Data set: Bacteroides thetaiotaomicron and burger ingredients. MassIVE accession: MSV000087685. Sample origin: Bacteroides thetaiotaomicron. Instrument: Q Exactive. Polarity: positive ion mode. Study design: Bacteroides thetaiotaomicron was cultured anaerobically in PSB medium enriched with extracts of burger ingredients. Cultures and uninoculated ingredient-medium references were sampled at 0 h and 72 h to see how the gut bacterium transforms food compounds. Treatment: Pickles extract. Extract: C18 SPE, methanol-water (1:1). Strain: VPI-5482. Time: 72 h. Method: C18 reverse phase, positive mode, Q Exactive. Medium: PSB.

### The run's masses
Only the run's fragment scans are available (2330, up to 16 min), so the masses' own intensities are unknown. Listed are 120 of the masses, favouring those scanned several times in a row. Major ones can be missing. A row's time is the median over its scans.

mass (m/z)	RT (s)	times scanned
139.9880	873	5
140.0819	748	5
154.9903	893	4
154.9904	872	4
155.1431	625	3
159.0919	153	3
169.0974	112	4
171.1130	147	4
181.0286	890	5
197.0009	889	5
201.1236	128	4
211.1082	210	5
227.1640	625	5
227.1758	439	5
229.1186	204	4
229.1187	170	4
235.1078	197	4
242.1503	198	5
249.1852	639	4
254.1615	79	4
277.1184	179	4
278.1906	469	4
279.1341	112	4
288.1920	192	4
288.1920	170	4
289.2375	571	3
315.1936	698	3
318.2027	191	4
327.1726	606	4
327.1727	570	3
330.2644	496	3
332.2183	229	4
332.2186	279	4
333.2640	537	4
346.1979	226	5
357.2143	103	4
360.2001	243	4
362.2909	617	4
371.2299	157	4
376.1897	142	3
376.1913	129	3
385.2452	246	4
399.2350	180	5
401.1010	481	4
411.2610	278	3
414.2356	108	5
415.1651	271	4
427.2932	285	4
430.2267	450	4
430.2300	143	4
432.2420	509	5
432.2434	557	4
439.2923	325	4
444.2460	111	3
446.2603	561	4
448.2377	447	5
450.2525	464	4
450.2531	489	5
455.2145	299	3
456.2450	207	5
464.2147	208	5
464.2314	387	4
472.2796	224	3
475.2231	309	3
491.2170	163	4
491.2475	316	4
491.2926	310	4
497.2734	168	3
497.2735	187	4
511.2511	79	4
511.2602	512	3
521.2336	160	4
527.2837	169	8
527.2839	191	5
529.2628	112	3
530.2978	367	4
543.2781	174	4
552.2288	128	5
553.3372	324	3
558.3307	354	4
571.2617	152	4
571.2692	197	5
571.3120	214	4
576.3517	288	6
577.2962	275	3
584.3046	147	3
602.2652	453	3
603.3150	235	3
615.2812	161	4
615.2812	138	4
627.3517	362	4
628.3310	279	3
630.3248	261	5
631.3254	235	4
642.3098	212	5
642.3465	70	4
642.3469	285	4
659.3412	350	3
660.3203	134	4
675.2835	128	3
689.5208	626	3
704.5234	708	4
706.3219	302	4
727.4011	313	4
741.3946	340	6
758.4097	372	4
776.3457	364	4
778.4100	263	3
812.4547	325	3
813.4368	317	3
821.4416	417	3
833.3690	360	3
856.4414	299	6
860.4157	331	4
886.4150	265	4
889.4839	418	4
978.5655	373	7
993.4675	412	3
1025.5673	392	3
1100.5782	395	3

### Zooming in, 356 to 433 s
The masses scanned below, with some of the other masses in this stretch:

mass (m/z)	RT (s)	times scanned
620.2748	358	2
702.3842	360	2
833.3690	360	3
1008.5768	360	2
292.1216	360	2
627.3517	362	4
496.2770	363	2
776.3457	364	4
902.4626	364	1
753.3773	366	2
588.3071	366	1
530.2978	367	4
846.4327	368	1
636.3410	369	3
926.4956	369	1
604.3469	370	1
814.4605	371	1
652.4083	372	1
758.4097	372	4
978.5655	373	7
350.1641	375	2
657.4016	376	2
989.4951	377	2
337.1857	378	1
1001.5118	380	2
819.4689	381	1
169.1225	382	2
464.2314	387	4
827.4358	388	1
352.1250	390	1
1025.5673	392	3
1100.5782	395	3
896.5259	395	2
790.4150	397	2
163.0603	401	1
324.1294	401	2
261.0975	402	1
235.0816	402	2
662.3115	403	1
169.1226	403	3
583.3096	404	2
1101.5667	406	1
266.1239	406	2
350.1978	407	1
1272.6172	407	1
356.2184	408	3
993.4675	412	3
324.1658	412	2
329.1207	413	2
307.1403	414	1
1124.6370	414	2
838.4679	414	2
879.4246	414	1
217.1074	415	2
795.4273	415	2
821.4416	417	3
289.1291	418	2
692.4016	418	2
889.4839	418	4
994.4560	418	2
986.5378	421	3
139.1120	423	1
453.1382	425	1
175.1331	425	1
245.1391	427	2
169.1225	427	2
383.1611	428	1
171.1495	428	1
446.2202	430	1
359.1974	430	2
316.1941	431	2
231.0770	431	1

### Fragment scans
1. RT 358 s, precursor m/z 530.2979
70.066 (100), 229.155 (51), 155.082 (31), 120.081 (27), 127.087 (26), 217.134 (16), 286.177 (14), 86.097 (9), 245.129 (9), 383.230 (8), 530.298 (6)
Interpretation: Tentatively CCC(C)C(NC(=O)C1CCCN1C(=O)CNC(=O)C1CCCN1C(=O)C(N)Cc1ccccc1)C(=O)O or a related isomer (C27H39N5O6, [M+H]+). Confidence 0.53.
Fragment ions:
- 530.298: precursor
- 383.230: C18H31N4O5+
- 286.177: C13H24N3O4+
- 245.129: C14H17N2O2+
- 229.155: C11H21N2O3+
- 217.134: C13H17N2O+
- 155.082: C7H11N2O2+
- 127.087: C6H11N2O+
- 120.081: C8H10N+
- 86.097: C5H12N+
- 70.066: C4H8N+
Candidates for C27H39N5O6 [M+H]+, with the chance of each:
- CCC(C)C(NC(=O)C1CCCN1C(=O)CNC(=O)C1CCCN1C(=O)C(N)Cc1ccccc1)C(=O)O, p=0.40
- CC(C)CC(NC(=O)C1CCCN1C(=O)CNC(=O)C1CCCN1C(=O)C(N)Cc1ccccc1)C(=O)O (in silico), p=0.04
- none of these, p=0.56

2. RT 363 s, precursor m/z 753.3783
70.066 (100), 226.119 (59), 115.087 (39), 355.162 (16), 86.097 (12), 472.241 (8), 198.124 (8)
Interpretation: Likely formula C33H52N8O12 ([M+H]+, ion C33H53N8O12+). Confidence 0.78. Likely class: Polypeptides.
Fragment ions:
- 226.119: C10H16N3O3+
- 198.124: C9H16N3O2+
- 115.087: C5H11N2O+
- 86.097: C5H12N+
- 70.066: C4H8N+
Candidates for C33H52N8O12 [M+H]+, with the chance of each:
- CC(C)CC(NC(=O)CNC(=O)C1CCC(=O)N1)C(=O)N1CCCC1C(=O)NC(CCC(N)=O)C(=O)NC(CCC(=O)O)C(=O)NC(C(=O)O)C(C)C (in silico), p=0.06
- CCC(C)C(NC(=O)CNC(=O)C1CCC(=O)N1)C(=O)N1CCCC1C(=O)NC(CCC(N)=O)C(=O)NC(CCC(=O)O)C(=O)NC(C(=O)O)C(C)C (in silico), p=0.04
- none of these, p=0.90

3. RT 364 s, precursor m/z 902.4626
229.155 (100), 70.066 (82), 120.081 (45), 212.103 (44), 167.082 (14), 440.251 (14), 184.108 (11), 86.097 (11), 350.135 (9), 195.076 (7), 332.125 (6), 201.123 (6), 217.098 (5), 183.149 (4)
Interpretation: Tentatively CCC(C)C(NC(=O)C1CCCN1C(=O)C(CC(N)=O)NC(=O)C1CCCN1C(=O)C(NC(=O)C(CC(=O)O)NC(=O)C(CO)NC(=O)C(N)Cc1ccccc1)C(C)CC)C(=O)O or a related isomer (C42H63N9O13, [M+H]+). Confidence 0.51. Likely class: Peptidomimetics.
Fragment ions:
- 229.155: C11H21N2O3+
- 217.098: C12H13N2O2+
- 212.103: C9H14N3O3+
- 201.123: C9H17N2O3+
- 195.076: C9H11N2O3+
- 184.108: C8H14N3O2+
- 183.149: C10H19N2O+
- 167.082: C8H11N2O2+
- 120.081: C8H10N+
- 86.097: C5H12N+
- 70.066: C4H8N+
Candidates for C42H63N9O13 [M+H]+, with the chance of each:
- CCC(C)C(NC(=O)C1CCCN1C(=O)C(CC(N)=O)NC(=O)C1CCCN1C(=O)C(NC(=O)C(CC(=O)O)NC(=O)C(CO)NC(=O)C(N)Cc1ccccc1)C(C)CC)C(=O)O, p=0.28
- CCC(C)C(NC(=O)C(CC(=O)O)NC(=O)C(CO)NC(=O)C(N)Cc1ccccc1)C(=O)N1CCCC1C(=O)NC(CC(N)=O)C(=O)N1CCCC1C(=O)NC(CC(C)C)C(=O)O (in silico), p=0.03
- none of these, p=0.69

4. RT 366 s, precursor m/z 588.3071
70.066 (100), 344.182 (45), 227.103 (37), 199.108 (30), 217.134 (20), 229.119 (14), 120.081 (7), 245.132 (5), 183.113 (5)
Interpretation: Fragments with one fitting formula: 120.081 C8H10N+, 70.066 C4H8N+. Often a marker: 70.066 (proline immonium); isomers are possible. Ranked ion formulas (unconfirmed): C34H42N3O6+, score 0.37. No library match.

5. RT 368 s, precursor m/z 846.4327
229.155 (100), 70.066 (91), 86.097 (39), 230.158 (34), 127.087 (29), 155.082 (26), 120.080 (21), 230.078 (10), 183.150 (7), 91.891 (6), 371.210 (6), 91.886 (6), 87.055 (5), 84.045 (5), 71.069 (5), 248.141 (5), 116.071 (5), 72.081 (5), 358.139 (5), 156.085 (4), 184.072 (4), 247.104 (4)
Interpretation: Ion formula probably C39H60N9O12+. A better scan would help confirm this. Confidence 0.71.
Fragment ions:
- 358.139: C18H20N3O5+
- 247.104: C8H15N4O5+
- 229.155: C11H21N2O3+
- 184.072: C7H10N3O3+
- 183.150: C10H19N2O+
- 155.082: C7H11N2O2+
- 127.087: C6H11N2O+
- 120.080: C8H10N+
- 116.071: C5H10NO2+
- 87.055: C3H7N2O+
- 86.097: C5H12N+
- 84.045: C4H6NO+
- 72.081: C4H10N+
- 70.066: C4H8N+

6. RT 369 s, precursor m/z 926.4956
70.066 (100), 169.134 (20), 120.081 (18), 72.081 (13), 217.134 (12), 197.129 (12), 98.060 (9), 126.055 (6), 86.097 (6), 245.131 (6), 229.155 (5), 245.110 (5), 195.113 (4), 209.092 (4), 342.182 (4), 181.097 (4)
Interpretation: Tentatively CCC(C)C(NC(=O)C(Cc1ccccc1)NC(=O)C1CCCN1C(=O)C1CCCN1C(=O)C(N)C(C)C)C(=O)NC(CCC(N)=O)C(=O)N1CCCC1C(=O)NC(CCC(=O)O)C(=O)O or a related isomer (C45H67N9O12, [M+H]+). Confidence 0.52.
Fragment ions:
- 342.182: C19H24N3O3+
- 229.155: C11H21N2O3+
- 217.134: C13H17N2O+
- 209.092: C10H13N2O3+
- 197.129: C10H17N2O2+
- 195.113: C10H15N2O2+
- 181.097: C9H13N2O2+
- 169.134: C9H17N2O+
- 126.055: C6H8NO2+
- 120.081: C8H10N+
- 98.060: C5H8NO+
- 86.097: C5H12N+
- 72.081: C4H10N+
- 70.066: C4H8N+
Candidates for C45H67N9O12 [M+H]+, with the chance of each:
- CCC(C)C(NC(=O)C(Cc1ccccc1)NC(=O)C1CCCN1C(=O)C1CCCN1C(=O)C(N)C(C)C)C(=O)NC(CCC(N)=O)C(=O)N1CCCC1C(=O)NC(CCC(=O)O)C(=O)O, p=0.15
- CC(C)CC(NC(=O)C(Cc1ccccc1)NC(=O)C1CCCN1C(=O)C1CCCN1C(=O)C(N)C(C)C)C(=O)NC(CCC(N)=O)C(=O)N1CCCC1C(=O)NC(CCC(=O)O)C(=O)O (in silico), p=0.04
- none of these, p=0.81

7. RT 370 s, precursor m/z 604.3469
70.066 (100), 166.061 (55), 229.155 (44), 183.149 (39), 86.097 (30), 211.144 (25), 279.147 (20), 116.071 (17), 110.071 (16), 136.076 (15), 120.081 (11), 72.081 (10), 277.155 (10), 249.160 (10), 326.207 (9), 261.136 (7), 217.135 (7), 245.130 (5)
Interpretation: Likely formula C29H45N7O7 ([M+H]+, ion C29H46N7O7+). Confidence 0.87. Likely class: Polypeptides. A better scan would help confirm this.
Fragment ions:
- 326.207: C16H28N3O4+
- 277.155: C15H21N2O3+
- 261.136: C13H17N4O2+
- 249.160: C14H21N2O2+
- 229.155: C11H21N2O3+
- 217.135: C13H17N2O+
- 211.144: C11H19N2O2+
- 183.149: C10H19N2O+
- 166.061: C7H8N3O2+
- 136.076: C8H10NO+
- 120.081: C8H10N+
- 116.071: C5H10NO2+
- 110.071: C5H8N3+
- 86.097: C5H12N+
- 72.081: C4H10N+
- 70.066: C4H8N+

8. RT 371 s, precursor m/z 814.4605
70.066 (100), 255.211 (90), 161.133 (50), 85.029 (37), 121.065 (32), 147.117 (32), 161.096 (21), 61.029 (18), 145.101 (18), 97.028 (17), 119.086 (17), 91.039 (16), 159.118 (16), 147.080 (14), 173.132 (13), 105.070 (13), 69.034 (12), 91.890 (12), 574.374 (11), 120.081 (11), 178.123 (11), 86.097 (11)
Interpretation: Likely formula C41H67NO15 ([M+H]+, ion C41H68NO15+). Confidence 0.71. Likely class: Steroids and steroid derivatives.
Fragment ions:
- 574.374: C33H52NO7+
- 255.211: C19H27+
- 178.123: C11H16NO+
- 173.132: C13H17+
- 161.133: C12H17+
- 161.096: C11H13O+
- 159.118: C12H15+
- 147.117: C11H15+
- 147.080: C10H11O+
- 145.101: C11H13+
- 121.065: C8H9O+
- 120.081: C8H10N+
- 119.086: C9H11+
- 105.070: C8H9+
- 97.028: C5H5O2+
- 91.039: C3H7O3+
- 86.097: C5H12N+
- 85.029: C4H5O2+
- 70.066: C4H8N+
- 69.034: C4H5O+
- 61.029: C2H5O2+

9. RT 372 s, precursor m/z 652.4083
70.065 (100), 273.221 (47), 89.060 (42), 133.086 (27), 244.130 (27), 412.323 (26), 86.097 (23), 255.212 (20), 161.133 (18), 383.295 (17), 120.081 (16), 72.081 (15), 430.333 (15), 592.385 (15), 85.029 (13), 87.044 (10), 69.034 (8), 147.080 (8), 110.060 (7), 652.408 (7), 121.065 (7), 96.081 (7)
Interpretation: Likely formula C35H57NO10 ([M+H]+, ion C35H58NO10+). Confidence 0.82. Likely class: Steroids and steroid derivatives. A better scan would help confirm this.
Fragment ions:
- 652.408: precursor
- 592.385: C33H54NO8+
- 430.333: C27H44NO3+
- 412.323: C27H42NO2+
- 383.295: C26H39O2+
- 273.221: C19H29O+
- 255.212: C19H27+
- 161.133: C12H17+
- 147.080: C10H11O+
- 121.065: C8H9O+
- 120.081: C8H10N+
- 110.060: C6H8NO+
- 96.081: C6H10N+
- 87.044: C4H7O2+
- 86.097: C5H12N+
- 85.029: C4H5O2+
- 72.081: C4H10N+
- 70.065: C4H8N+
- 69.034: C4H5O+

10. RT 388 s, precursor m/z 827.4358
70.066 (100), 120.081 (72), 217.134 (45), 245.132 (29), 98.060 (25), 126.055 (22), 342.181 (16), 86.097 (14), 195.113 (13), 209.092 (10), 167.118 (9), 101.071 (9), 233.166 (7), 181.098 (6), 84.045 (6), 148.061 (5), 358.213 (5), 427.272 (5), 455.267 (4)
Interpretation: Fragments with one fitting formula: 167.118 C9H15N2O+, 148.061 C5H10NO4+, 126.055 C6H8NO2+, 120.081 C8H10N+, 101.071 C4H9N2O+, 98.060 C5H8NO+, 86.097 C5H12N+, 84.045 C4H6NO+, 70.066 C4H8N+. Often a marker: 120.081 (phenylalanine immonium), 70.066 (proline immonium); isomers are possible. Formula: undetermined. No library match.

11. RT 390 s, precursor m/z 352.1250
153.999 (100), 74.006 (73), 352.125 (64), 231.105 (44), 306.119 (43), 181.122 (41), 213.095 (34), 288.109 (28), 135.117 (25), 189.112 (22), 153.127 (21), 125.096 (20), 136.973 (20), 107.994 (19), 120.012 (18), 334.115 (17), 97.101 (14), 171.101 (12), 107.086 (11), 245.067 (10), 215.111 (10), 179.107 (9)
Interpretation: Ion formula probably C14H26NO5S2+. Confidence 0.80. Likely class: Carboxylic acids and derivatives.
Fragment ions:
- 352.125: precursor
- 334.115: C14H24NO4S2+
- 306.119: C13H24NO3S2+
- 288.109: C13H22NO2S2+
- 245.067: C11H17O2S2+
- 231.105: C11H19O3S+
- 215.111: C11H19O2S+
- 213.095: C11H17O2S+
- 189.112: C9H17O4+
- 181.122: C11H17O2+
- 179.107: C11H15O2+
- 171.101: C9H15O3+
- 153.999: C3H8NO2S2+
- 153.127: C10H17O+
- 136.973: C3H5O2S2+
- 135.117: C10H15+
- 125.096: C8H13O+
- 120.012: C3H6NO2S+
- 107.086: C8H11+
- 97.101: C7H13+
- 74.006: C2H4NS+

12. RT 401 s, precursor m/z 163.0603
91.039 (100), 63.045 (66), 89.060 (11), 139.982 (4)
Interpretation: The ion is C6H11O5+. Confidence 0.99.
Fragment ions:
- 91.039: C3H7O3+
- 89.060: C4H9O2+
- 63.045: C2H7O2+

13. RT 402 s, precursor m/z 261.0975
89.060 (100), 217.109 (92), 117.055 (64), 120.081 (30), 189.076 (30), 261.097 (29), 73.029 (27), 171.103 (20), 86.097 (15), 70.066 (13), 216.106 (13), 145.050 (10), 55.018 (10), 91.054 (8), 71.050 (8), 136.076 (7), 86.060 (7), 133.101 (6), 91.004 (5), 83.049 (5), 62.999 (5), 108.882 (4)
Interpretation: Fragments with one fitting formula: 145.050 C6H9O4+, 136.076 C8H10NO+, 120.081 C8H10N+, 117.055 C5H9O3+, 91.054 C7H7+, 89.060 C4H9O2+, 86.097 C5H12N+, 86.060 C4H8NO+, 83.049 C5H7O+, 73.029 C3H5O2+, 71.050 C4H7O+, 70.066 C4H8N+, 55.018 C3H3O+. Often a marker: 120.081 (phenylalanine immonium), 89.060 (polyethylene glycol unit); isomers are possible. Formula: undetermined. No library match.

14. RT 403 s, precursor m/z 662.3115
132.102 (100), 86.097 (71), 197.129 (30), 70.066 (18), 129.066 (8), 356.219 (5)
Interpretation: Fragments with one fitting formula: 132.102 C6H14NO2+, 129.066 C5H9N2O2+, 86.097 C5H12N+, 70.066 C4H8N+. Often a marker: 86.097 (leucine or isoleucine immonium), 70.066 (proline immonium); isomers are possible. Ranked ion formulas (unconfirmed): C33H48N3O9S+, score 0.14. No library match.

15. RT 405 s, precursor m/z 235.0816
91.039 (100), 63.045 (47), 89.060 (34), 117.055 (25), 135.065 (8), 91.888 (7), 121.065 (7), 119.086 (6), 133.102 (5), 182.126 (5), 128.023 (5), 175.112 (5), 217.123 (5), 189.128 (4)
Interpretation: Likely formula C9H14O7 ([M+H]+, ion C9H15O7+). Confidence 0.92.
Fragment ions:
- 135.065: C5H11O4+
- 121.065: C8H9O+
- 117.055: C5H9O3+
- 91.039: C3H7O3+
- 89.060: C4H9O2+
- 63.045: C2H7O2+
Candidates for C9H14O7 [M+H]+, with the chance of each:
- 2-[2-(2-hydroxypropanoyloxy)propanoyloxy]propanoic acid, CC(O)C(=O)OC(C)C(=O)OC(C)C(=O)O, p=0.52
- CC(O)C(=O)OC(=O)C(C)OC(=O)C(C)O, p=0.05
- COC(=O)COC(=O)C(C)OC(=O)C(C)O, p=0.04
- none of these, p=0.39

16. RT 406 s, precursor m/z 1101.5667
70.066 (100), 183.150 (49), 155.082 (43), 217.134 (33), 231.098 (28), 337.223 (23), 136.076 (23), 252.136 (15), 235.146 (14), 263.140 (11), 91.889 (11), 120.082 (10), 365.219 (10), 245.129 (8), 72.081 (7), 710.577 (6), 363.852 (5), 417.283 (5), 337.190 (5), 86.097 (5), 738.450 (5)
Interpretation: Fragments with one fitting formula: 155.082 C7H11N2O2+, 136.076 C8H10NO+, 72.081 C4H10N+, 70.066 C4H8N+. Often a marker: 136.076 (tyrosine immonium), 70.066 (proline immonium); isomers are possible. Formula: undetermined. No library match.

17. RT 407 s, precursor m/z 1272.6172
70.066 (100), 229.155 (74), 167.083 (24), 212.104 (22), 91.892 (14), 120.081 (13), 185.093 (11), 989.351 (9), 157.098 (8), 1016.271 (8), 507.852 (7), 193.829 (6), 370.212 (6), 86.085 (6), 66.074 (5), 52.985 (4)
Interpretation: Fragments with one fitting formula: 157.098 C7H13N2O2+, 120.081 C8H10N+, 70.066 C4H8N+. Often a marker: 70.066 (proline immonium); isomers are possible. Formula: undetermined. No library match.

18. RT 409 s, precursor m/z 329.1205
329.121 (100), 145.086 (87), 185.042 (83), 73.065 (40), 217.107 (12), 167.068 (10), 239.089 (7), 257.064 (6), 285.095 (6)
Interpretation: Likely formula C13H22O8 ([M+Na]+, ion C13H22NaO8+). Confidence 0.93.
Fragment ions:
- 329.121: precursor
- 285.095: C11H18NaO7+
- 257.064: C9H14NaO7+
- 239.089: C10H16NaO5+
- 217.107: C10H17O5+
- 185.042: C6H10NaO5+
- 167.068: C7H12NaO3+
- 145.086: C7H13O3+
- 73.065: C4H9O+

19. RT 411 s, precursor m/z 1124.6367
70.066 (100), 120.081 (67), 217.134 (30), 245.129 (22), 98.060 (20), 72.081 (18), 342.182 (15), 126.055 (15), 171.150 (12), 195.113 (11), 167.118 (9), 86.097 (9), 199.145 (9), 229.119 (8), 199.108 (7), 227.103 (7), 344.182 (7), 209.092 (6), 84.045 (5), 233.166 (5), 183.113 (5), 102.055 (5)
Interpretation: Fragments with one fitting formula: 171.150 C9H19N2O+, 167.118 C9H15N2O+, 126.055 C6H8NO2+, 120.081 C8H10N+, 98.060 C5H8NO+, 86.097 C5H12N+, 84.045 C4H6NO+, 72.081 C4H10N+, 70.066 C4H8N+. Often a marker: 120.081 (phenylalanine immonium), 70.066 (proline immonium); isomers are possible. Formula: undetermined. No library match.

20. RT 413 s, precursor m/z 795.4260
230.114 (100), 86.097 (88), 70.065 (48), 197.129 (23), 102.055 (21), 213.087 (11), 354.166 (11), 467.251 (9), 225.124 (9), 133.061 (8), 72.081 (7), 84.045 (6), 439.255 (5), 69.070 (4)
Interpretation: Likely formula C36H58N8O12 ([M+H]+, ion C36H59N8O12+). Confidence 0.89.
Fragment ions:
- 230.114: C9H16N3O4+
- 225.124: C11H17N2O3+
- 213.087: C9H13N2O4+
- 197.129: C10H17N2O2+
- 133.061: C4H9N2O3+
- 102.055: C4H8NO2+
- 86.097: C5H12N+
- 84.045: C4H6NO+
- 72.081: C4H10N+
- 70.065: C4H8N+
- 69.070: C5H9+

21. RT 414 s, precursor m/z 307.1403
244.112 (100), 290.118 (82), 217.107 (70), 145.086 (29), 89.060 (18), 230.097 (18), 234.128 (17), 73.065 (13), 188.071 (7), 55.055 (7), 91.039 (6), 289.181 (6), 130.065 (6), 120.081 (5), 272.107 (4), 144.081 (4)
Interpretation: Fragments with one fitting formula: 145.086 C7H13O3+, 130.065 C9H8N+, 120.081 C8H10N+, 91.039 C3H7O3+, 89.060 C4H9O2+, 73.065 C4H9O+, 55.055 C4H7+. Often a marker: 89.060 (polyethylene glycol unit); isomers are possible. Formula: undetermined. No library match.

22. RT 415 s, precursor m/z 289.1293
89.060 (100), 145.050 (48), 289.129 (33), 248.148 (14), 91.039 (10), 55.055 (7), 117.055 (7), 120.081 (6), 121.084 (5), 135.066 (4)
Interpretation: Ion formula probably C13H21O7+. Confidence 0.75.
Fragment ions:
- 289.129: precursor
- 145.050: C6H9O4+
- 135.066: C5H11O4+
- 117.055: C5H9O3+
- 91.039: C3H7O3+
- 89.060: C4H9O2+
- 55.055: C4H7+

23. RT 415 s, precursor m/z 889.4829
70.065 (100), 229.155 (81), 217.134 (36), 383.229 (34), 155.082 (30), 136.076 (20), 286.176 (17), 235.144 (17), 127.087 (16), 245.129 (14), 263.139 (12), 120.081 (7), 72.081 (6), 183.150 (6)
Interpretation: Tentatively CCC(C)C(NC(=O)C1CCCN1C(=O)CNC(=O)C1CCCN1C(=O)C(Cc1ccccc1)NC(=O)C1CCCN1C(=O)C(Cc1ccc(O)cc1)NC(=O)C(N)C(C)C)C(=O)O or a related isomer (C46H64N8O10, [M+H]+). Confidence 0.52. Likely class: Carboxylic acids and derivatives.
Fragment ions:
- 286.176: C13H24N3O4+
- 263.139: C14H19N2O3+
- 245.129: C14H17N2O2+
- 235.144: C13H19N2O2+
- 229.155: C11H21N2O3+
- 217.134: C13H17N2O+
- 183.150: C10H19N2O+
- 155.082: C7H11N2O2+
- 136.076: C8H10NO+
- 127.087: C6H11N2O+
- 120.081: C8H10N+
- 72.081: C4H10N+
- 70.065: C4H8N+
Candidates for C46H64N8O10 [M+H]+, with the chance of each:
- CCC(C)C(NC(=O)C1CCCN1C(=O)CNC(=O)C1CCCN1C(=O)C(Cc1ccccc1)NC(=O)C1CCCN1C(=O)C(Cc1ccc(O)cc1)NC(=O)C(N)C(C)C)C(=O)O, p=0.23
- CCC(C)C(NC(=O)C1CCCN1C(=O)CNC(=O)C1CCCN1C(=O)C(Cc1ccccc1)NC(=O)C1CCCN1C(=O)C(NC(=O)C(N)Cc1ccc(O)cc1)C(C)C)C(=O)O (in silico), p=0.03
- none of these, p=0.74

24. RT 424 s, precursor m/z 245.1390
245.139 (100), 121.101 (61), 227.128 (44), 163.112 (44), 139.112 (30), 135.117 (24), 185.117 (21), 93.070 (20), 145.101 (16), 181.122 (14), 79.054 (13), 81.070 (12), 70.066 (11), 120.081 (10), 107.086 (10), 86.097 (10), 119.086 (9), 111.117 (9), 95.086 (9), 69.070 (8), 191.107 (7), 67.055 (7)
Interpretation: Level 4: C12H20O5 | [M+H]+.
Fragment ions:
- 245.139: precursor
- 227.128: C12H19O4+
- 191.107: C12H15O2+
- 185.117: C10H17O3+
- 181.122: C11H17O2+
- 163.112: C11H15O+
- 145.101: C11H13+
- 139.112: C9H15O+
- 135.117: C10H15+
- 121.101: C9H13+
- 119.086: C9H11+
- 111.117: C8H15+
- 107.086: C8H11+
- 95.086: C7H11+
- 93.070: C7H9+
- 81.070: C6H9+
- 79.054: C6H7+
- 69.070: C5H9+
- 67.055: C5H7+

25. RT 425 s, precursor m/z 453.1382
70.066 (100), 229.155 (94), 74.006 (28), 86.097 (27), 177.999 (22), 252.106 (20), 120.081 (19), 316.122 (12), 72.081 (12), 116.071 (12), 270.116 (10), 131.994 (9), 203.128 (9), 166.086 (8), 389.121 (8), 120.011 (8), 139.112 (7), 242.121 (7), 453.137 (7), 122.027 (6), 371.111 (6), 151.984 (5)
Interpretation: Fragments with one fitting formula: 139.112 C9H15O+, 120.081 C8H10N+, 116.071 C5H10NO2+, 86.097 C5H12N+, 72.081 C4H10N+, 70.066 C4H8N+. Often a marker: 120.081 (phenylalanine immonium), 86.097 (leucine or isoleucine immonium), 70.066 (proline immonium); isomers are possible. Formula: undetermined. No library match.

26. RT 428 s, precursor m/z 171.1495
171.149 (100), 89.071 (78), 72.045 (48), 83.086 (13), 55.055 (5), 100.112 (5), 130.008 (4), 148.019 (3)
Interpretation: Likely formula C9H18N2O ([M+H]+, ion C9H19N2O+). Confidence 0.92.
Fragment ions:
- 171.149: precursor
- 100.112: C6H14N+
- 89.071: C3H9N2O+
- 83.086: C6H11+
- 72.045: C3H6NO+
- 55.055: C4H7+
Candidates for C9H18N2O [M+H]+, with the chance of each:
- 3-Cyclohexyl-1,1-dimethylurea, CN(C)C(=O)NC1CCCCC1, p=0.50
- none of these, p=0.50

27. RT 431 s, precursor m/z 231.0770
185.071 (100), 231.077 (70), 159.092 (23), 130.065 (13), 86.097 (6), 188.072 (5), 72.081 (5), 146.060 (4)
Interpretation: The ion is C12H11N2O3+. Confidence 0.99.
Fragment ions:
- 231.077: precursor
- 188.072: C11H10NO2+
- 185.071: C11H9N2O+
- 159.092: C10H11N2+
- 146.060: C9H8NO+
- 130.065: C9H8N+

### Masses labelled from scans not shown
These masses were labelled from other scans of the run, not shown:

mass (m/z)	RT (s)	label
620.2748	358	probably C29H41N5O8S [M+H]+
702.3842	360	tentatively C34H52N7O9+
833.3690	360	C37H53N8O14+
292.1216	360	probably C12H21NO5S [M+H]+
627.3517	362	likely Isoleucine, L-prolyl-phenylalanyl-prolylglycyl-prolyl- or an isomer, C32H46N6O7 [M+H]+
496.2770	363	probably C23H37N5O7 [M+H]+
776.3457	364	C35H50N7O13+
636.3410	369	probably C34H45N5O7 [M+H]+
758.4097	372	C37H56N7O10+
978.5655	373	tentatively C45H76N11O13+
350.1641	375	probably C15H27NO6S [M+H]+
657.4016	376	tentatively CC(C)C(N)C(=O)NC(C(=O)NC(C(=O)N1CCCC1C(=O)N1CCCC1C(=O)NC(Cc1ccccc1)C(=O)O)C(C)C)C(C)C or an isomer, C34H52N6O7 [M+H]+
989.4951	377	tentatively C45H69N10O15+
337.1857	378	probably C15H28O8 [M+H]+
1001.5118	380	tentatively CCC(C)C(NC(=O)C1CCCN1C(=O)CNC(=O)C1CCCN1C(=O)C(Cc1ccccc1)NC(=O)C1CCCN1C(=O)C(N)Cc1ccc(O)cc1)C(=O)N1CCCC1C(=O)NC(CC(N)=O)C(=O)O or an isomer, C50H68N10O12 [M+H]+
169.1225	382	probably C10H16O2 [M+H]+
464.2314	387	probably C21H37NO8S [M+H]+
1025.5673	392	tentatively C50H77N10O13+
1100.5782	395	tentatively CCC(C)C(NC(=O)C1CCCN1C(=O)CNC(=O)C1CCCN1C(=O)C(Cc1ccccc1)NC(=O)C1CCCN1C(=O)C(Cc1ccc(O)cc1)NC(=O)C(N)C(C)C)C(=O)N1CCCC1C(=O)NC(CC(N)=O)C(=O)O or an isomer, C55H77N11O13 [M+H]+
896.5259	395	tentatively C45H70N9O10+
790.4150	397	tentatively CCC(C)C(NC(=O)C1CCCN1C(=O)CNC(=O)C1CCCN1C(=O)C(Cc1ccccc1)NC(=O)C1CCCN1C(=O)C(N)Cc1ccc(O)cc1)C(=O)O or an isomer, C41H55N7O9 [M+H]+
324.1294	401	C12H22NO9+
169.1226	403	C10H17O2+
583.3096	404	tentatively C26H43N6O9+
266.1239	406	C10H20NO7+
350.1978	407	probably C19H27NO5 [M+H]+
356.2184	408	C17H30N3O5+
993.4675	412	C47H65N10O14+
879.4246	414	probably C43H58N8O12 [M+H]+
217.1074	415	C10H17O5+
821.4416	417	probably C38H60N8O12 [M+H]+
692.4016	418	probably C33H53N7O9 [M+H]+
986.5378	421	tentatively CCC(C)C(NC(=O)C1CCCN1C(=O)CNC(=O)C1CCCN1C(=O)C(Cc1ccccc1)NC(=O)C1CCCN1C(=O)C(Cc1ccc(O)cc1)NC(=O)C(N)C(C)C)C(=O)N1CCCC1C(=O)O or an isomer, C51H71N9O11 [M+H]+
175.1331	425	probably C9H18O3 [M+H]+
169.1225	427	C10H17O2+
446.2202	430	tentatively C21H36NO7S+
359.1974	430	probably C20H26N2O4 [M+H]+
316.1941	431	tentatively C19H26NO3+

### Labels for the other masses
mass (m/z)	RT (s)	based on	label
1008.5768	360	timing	probably [2M+NH4]+ of the molecule that gives 496.2770 (C23H37N5O7)
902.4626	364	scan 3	tentatively CCC(C)C(NC(=O)C1CCCN1C(=O)C(CC(N)=O)NC(=O)C1CCCN1C(=O)C(NC(=O)C(CC(=O)O)NC(=O)C(CO)NC(=O)C(N)Cc1ccccc1)C(C)CC)C(=O)O or an isomer, C42H63N9O13 [M+H]+
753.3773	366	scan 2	probably C33H52N8O12 [M+H]+
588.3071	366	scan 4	unknown
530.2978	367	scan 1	tentatively CCC(C)C(NC(=O)C1CCCN1C(=O)CNC(=O)C1CCCN1C(=O)C(N)Cc1ccccc1)C(=O)O or an isomer, C27H39N5O6 [M+H]+
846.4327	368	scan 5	tentatively C39H60N9O12+
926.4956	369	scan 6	tentatively CCC(C)C(NC(=O)C(Cc1ccccc1)NC(=O)C1CCCN1C(=O)C1CCCN1C(=O)C(N)C(C)C)C(=O)NC(CCC(N)=O)C(=O)N1CCCC1C(=O)NC(CCC(=O)O)C(=O)O or an isomer, C45H67N9O12 [M+H]+
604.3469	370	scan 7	probably C29H45N7O7 [M+H]+
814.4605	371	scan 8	probably C41H67NO15 [M+H]+
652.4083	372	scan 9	probably C35H57NO10 [M+H]+
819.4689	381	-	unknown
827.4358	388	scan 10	unknown
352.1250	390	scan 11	tentatively C14H26NO5S2+
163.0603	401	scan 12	C6H11O5+
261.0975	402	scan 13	unknown
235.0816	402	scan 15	probably C9H14O7 [M+H]+
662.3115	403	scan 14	unknown
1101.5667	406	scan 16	unknown
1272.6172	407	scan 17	unknown
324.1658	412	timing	probably [M+NH4]+ of the molecule that gives 329.1207 (C13H22O8)
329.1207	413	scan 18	probably C13H22O8 [M+Na]+
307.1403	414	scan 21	unknown
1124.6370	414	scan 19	unknown
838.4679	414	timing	probably [M+NH4]+ of the molecule that gives 821.4416 (C38H60N8O12)
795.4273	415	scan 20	probably C36H58N8O12 [M+H]+
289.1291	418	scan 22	tentatively C13H21O7+
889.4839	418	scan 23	tentatively CCC(C)C(NC(=O)C1CCCN1C(=O)CNC(=O)C1CCCN1C(=O)C(Cc1ccccc1)NC(=O)C1CCCN1C(=O)C(Cc1ccc(O)cc1)NC(=O)C(N)C(C)C)C(=O)O or an isomer, C46H64N8O10 [M+H]+
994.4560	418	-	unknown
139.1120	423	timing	probably [M+H-2H2O]+ of the molecule that gives 175.1331 (C9H18O3)
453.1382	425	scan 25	unknown
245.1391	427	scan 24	probably C12H20O5 [M+H]+
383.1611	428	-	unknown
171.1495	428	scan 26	probably C9H18N2O [M+H]+
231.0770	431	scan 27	C12H11N2O3+

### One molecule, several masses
- At 363 s, 2 masses probably come from one molecule, C23H37N5O7: 496.2770 [M+H]+ and 1008.5768 [2M+NH4]+.
- At 413 s, 2 masses probably come from one molecule, C13H22O8: 329.1207 [M+Na]+ and 324.1658 [M+NH4]+.
- At 417 s, 2 masses probably come from one molecule, C38H60N8O12: 821.4416 [M+H]+ and 838.4679 [M+NH4]+.
- At 425 s, 2 masses probably come from one molecule, C9H18O3: 175.1331 [M+H]+ and 139.1120 [M+H-2H2O]+.